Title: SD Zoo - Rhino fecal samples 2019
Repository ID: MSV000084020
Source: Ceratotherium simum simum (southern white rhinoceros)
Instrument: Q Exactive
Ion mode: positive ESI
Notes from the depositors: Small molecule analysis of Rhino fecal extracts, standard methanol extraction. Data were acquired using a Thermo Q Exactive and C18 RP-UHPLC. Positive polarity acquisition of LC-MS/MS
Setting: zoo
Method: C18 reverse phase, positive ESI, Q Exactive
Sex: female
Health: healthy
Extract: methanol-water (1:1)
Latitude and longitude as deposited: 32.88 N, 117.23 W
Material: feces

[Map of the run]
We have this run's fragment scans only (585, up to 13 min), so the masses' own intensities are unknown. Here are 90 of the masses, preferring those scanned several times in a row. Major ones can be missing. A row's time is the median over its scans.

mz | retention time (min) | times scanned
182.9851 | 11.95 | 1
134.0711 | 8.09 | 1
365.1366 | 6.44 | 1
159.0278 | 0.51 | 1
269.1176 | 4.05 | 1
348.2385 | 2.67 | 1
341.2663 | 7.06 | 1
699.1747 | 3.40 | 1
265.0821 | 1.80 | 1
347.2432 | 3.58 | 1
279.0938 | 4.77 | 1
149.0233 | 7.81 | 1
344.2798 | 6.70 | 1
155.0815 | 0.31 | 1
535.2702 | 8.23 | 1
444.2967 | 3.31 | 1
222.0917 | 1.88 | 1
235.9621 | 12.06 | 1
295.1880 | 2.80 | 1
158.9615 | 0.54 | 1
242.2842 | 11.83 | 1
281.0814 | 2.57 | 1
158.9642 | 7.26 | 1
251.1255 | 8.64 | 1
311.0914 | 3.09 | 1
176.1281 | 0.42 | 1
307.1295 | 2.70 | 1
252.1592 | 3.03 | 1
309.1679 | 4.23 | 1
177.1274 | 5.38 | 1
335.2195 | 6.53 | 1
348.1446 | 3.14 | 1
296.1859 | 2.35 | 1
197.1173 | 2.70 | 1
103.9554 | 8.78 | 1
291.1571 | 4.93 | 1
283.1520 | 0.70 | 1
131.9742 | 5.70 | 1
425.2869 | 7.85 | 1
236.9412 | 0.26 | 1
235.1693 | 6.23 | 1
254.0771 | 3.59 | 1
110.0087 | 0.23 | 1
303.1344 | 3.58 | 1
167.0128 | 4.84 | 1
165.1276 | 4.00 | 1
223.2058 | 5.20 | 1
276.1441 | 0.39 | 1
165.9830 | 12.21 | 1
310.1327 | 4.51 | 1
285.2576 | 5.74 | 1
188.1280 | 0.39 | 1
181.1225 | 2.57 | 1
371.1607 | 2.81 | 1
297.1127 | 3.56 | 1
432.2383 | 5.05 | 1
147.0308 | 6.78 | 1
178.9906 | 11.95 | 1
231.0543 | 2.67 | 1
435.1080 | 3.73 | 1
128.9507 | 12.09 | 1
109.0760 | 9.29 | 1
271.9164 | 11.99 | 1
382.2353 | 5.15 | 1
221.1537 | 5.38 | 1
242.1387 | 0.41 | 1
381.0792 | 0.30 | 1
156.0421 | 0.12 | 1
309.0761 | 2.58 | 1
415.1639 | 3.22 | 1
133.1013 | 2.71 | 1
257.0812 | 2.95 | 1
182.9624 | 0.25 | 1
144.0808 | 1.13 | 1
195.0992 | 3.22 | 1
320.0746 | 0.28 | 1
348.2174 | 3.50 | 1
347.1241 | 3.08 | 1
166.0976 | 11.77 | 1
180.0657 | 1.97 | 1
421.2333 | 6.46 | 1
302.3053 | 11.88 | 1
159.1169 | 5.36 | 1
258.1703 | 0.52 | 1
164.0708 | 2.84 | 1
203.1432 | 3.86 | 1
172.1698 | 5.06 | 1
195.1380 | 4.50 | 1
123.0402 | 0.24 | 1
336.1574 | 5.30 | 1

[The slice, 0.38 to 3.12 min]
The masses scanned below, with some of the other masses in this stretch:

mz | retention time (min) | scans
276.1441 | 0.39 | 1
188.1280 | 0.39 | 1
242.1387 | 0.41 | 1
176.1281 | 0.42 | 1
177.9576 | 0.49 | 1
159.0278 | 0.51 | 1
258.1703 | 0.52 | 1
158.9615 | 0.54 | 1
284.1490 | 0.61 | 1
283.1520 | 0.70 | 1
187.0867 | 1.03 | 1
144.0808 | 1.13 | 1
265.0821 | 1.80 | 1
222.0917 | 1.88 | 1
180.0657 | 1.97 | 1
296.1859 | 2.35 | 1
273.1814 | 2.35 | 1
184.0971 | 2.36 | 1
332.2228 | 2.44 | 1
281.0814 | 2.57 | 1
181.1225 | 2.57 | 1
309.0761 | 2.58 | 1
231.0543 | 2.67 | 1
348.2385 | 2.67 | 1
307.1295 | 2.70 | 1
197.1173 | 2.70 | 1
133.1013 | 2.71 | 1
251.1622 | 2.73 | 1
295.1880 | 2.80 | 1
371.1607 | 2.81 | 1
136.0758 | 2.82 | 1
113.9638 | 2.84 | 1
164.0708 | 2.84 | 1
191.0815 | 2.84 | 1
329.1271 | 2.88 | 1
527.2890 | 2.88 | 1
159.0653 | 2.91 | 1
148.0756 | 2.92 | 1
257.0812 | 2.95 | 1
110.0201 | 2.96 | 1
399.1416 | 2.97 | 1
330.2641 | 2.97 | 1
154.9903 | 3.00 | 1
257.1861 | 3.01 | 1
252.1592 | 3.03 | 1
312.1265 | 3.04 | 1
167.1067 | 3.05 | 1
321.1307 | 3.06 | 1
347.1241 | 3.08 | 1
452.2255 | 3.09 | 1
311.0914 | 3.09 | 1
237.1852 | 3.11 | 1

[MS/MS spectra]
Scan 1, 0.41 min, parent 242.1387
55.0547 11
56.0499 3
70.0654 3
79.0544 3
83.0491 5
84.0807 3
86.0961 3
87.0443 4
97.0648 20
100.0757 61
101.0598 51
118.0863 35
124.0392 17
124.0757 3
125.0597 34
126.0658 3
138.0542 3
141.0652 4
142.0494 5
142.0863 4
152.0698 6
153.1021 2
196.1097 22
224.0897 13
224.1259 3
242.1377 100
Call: Ion formula C12H20NO4+; adduct and structure open.
Peak formulas, by exact mass: 242.1377 C12H20NO4+ (precursor); 196.1097 C11H16O3+•; 152.0698 C8H10NO2+ loss of C4H10O2; 142.0863 C7H12NO2+; 142.0494 C6H8NO3+; 138.0542 C7H8NO2+; 125.0597 C7H9O2+; 124.0757 C7H10NO+; 124.0392 C6H6NO2+; 118.0863 C5H12NO2+; 101.0598 C5H9O2+; 100.0757 C5H10NO+; 97.0648 C6H9O+; 87.0443 C4H7O2+; 86.0961 C5H12N+; 84.0807 C5H10N+; 83.0491 C5H7O+; 79.0544 C6H7+; 70.0654 C4H8N+; 56.0499 C3H6N+; 55.0547 C4H7+

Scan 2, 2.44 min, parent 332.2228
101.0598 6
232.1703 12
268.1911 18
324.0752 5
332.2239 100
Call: Ion formula C20H30NO3+; adduct and structure open.
Peak formulas, by exact mass: 332.2239 C20H30NO3+ (precursor); 268.1911 C15H26NO3+ loss of C5H4; 232.1703 C15H22NO+; 101.0598 C5H9O2+

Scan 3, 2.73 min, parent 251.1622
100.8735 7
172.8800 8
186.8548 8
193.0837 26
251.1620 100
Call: Ion formula probably C13H24NaO3+.
Peak formulas, by exact mass: 251.1620 C13H24NaO3+ (precursor); 193.0837 C9H14NaO3+ loss of C4H10
Possible structures for C13H24O3 [M+Na]+ (probability): menthyl lactate, CC1CCC(C(C)C)C(OC(=O)C(C)O)C1 (34%); something else (66%)

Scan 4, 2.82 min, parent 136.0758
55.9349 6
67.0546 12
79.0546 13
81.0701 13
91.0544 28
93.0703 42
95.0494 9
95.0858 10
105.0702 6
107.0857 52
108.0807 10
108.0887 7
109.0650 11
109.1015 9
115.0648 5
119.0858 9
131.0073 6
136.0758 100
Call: Ion formula C8H10NO+; adduct and structure open.
Peak formulas, by exact mass: 136.0758 C8H10NO+ (precursor); 109.0650 C7H9O+ loss of HCN; 108.0807 C7H10N+ loss of CO; 95.0494 C6H7O+ loss of C2H3N; 93.0703 C7H9+ loss of HNCO; 91.0544 C7H7+ loss of CH3NO; 81.0701 C6H9+ loss of C2HNO; 79.0546 C6H7+ loss of C2H3NO; 67.0546 C5H7+ loss of C3H3NO

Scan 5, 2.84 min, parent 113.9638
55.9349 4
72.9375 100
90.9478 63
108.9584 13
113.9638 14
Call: Likely iron adduct ion: FeC2H4NO+.

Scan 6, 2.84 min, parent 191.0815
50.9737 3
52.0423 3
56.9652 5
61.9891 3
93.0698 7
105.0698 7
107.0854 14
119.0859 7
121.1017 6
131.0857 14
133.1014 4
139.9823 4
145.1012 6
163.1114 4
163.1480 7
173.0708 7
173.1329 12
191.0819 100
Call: Ion formula C10H11N2O2+; adduct and structure open.

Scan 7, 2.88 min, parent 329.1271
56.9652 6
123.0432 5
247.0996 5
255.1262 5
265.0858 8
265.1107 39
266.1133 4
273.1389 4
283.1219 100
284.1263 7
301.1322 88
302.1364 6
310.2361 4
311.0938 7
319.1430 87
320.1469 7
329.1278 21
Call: Losses from the precursor: CO to 301.1322, CH2O2 to 283.1219, CH2O2 + H2O to 265.1107.

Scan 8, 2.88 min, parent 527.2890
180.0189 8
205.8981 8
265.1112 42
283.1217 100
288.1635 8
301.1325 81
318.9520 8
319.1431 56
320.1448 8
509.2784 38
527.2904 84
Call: Losses from the precursor: H2O to 509.2784. Ranked ion formulas (unconfirmed): C25H43N4O6S+ 0.11.

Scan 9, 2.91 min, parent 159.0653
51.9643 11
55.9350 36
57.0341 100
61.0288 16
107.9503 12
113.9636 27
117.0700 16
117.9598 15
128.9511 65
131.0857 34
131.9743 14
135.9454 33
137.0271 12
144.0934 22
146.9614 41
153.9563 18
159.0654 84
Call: Ion formula probably C7H11O4+. Possibly formed in the source.

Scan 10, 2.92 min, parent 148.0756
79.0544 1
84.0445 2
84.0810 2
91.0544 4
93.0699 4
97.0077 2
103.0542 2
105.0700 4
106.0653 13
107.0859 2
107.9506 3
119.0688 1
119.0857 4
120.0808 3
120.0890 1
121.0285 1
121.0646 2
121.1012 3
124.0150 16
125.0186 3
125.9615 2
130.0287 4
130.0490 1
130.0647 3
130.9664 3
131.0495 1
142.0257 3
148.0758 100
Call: Ion formula C9H10NO+; adduct and structure open.

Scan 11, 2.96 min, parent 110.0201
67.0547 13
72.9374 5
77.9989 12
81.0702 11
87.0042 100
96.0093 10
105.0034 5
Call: No annotation.

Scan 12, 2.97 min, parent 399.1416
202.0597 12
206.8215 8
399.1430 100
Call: Ion formula probably C20H24NaO7+. A better scan would help confirm this.
Peak formulas, by exact mass: 399.1430 C20H24NaO7+ (precursor); 202.0597 C10H11NaO3+•
Possible structures for C20H24O7 [M+Na]+ (probability): COc1cc(C(O)C(CO)Oc2ccc(C=CCO)cc2OC)ccc1O (8%); CC=Cc1cc(O)c(OC(C)C(O)c2cc(O)c(O)c(OC)c2)c(OC)c1 (in silico) (3%); something else (89%)

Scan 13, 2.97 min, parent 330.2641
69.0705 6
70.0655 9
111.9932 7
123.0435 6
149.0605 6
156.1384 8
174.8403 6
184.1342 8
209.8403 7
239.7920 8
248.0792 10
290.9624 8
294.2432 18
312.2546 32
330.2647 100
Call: C18H36NO4+; most likely C18H35NO4 as [M+H]+. No structure assigned.
Peak formulas, by exact mass: 330.2647 C18H36NO4+ (precursor); 312.2546 C18H34NO3+ loss of H2O; 294.2432 C18H32NO2+ loss of 2 H2O; 184.1342 C10H18NO2+; 156.1384 C9H18NO+; 149.0605 C9H9O2+; 123.0435 C7H7O2+; 70.0655 C4H8N+; 69.0705 C5H9+

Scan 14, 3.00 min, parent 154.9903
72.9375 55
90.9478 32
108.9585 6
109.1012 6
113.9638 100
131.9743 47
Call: Reads as inorganic or metal-containing ion.

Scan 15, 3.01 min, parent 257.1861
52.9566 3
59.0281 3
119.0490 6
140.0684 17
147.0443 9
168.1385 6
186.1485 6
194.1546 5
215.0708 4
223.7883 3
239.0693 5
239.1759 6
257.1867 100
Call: Ion formula probably C13H25N2O3+. A better scan would help confirm this.

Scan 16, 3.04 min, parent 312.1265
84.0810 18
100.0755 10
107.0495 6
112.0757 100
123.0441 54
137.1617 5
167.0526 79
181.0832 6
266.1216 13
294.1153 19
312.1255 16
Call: Ion formula C15H22NO4S+; adduct and structure open.
Peak formulas, by exact mass: 312.1255 C15H22NO4S+ (precursor); 294.1153 C15H20NO3S+ loss of H2O; 266.1216 C14H20NO2S+ loss of CH2O2; 167.0526 C9H11OS+; 123.0441 C7H7O2+; 112.0757 C6H10NO+; 107.0495 C7H7O+; 100.0755 C5H10NO+; 84.0810 C5H10N+

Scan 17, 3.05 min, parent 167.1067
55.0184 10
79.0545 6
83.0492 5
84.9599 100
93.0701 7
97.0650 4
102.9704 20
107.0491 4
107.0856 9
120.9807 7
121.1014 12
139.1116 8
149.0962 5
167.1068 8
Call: Ion formula C10H15O2+; adduct and structure open. Some main peaks are unassigned, so the spectrum may be mixed.

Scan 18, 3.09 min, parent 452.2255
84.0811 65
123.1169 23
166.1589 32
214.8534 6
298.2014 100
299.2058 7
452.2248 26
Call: [M+Na]+ of C21H35NO8; best candidate, uncertain: COC(=O)CCC(=O)OCCN1C(C)(C)CC(OC(=O)CCC(=O)OC)CC1(C)C.
Peak formulas, by exact mass: 452.2248 C21H35NNaO8+ (precursor); 298.2014 C16H28NO4+; 166.1589 C11H20N+; 123.1169 C9H15+; 84.0811 C5H10N+
Possible structures for C21H35NO8 [M+Na]+ (probability): COC(=O)CCC(=O)OCCN1C(C)(C)CC(OC(=O)CCC(=O)OC)CC1(C)C (52%); something else (48%)

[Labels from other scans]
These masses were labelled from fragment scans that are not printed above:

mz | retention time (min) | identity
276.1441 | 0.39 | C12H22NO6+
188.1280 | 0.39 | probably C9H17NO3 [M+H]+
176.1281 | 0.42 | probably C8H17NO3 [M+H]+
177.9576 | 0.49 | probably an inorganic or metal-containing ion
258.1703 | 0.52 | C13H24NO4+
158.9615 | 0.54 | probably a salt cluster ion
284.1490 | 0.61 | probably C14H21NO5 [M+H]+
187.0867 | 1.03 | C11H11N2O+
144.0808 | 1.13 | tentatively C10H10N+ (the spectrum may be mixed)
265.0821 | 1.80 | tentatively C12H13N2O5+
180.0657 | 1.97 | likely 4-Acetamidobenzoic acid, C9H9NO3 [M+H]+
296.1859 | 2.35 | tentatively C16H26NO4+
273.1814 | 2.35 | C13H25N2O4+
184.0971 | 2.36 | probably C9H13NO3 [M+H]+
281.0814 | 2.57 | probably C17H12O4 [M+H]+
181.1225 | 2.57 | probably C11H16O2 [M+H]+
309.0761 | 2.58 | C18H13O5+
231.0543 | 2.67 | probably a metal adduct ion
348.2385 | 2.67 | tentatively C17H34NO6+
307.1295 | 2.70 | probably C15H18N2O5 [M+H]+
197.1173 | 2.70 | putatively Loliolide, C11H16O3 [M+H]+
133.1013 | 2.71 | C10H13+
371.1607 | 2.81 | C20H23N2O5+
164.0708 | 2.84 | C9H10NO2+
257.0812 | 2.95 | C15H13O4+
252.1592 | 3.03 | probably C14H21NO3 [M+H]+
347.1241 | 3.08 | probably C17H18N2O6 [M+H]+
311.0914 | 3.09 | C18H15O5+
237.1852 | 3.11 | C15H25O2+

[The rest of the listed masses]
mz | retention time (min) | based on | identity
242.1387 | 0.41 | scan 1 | C12H20NO4+
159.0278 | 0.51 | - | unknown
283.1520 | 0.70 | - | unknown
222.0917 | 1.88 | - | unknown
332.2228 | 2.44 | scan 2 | C20H30NO3+
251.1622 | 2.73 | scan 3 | tentatively C13H24NaO3+
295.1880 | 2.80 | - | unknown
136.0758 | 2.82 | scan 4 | C8H10NO+
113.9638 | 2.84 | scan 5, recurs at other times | probably an iron adduct ion (perhaps background, or a peak's tail)
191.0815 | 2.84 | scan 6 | probably C10H11N2O2+
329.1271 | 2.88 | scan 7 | unknown
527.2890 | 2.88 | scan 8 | unknown
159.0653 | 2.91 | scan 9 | tentatively C7H11O4+
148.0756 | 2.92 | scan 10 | probably C9H10NO+
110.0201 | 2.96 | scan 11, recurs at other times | unknown (perhaps background, or a peak's tail)
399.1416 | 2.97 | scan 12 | tentatively C20H24NaO7+
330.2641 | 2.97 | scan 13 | probably C18H35NO4 [M+H]+
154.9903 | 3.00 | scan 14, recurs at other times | probably an inorganic or metal-containing ion (perhaps background, or a peak's tail)
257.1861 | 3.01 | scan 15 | tentatively C13H25N2O3+
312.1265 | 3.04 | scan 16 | C15H22NO4S+
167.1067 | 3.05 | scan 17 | probably C10H15O2+ (the spectrum may be mixed)
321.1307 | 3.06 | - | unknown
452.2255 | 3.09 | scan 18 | tentatively COC(=O)CCC(=O)OCCN1C(C)(C)CC(OC(=O)CCC(=O)OC)CC1(C)C, C21H35NO8 [M+Na]+, usually a lab contaminant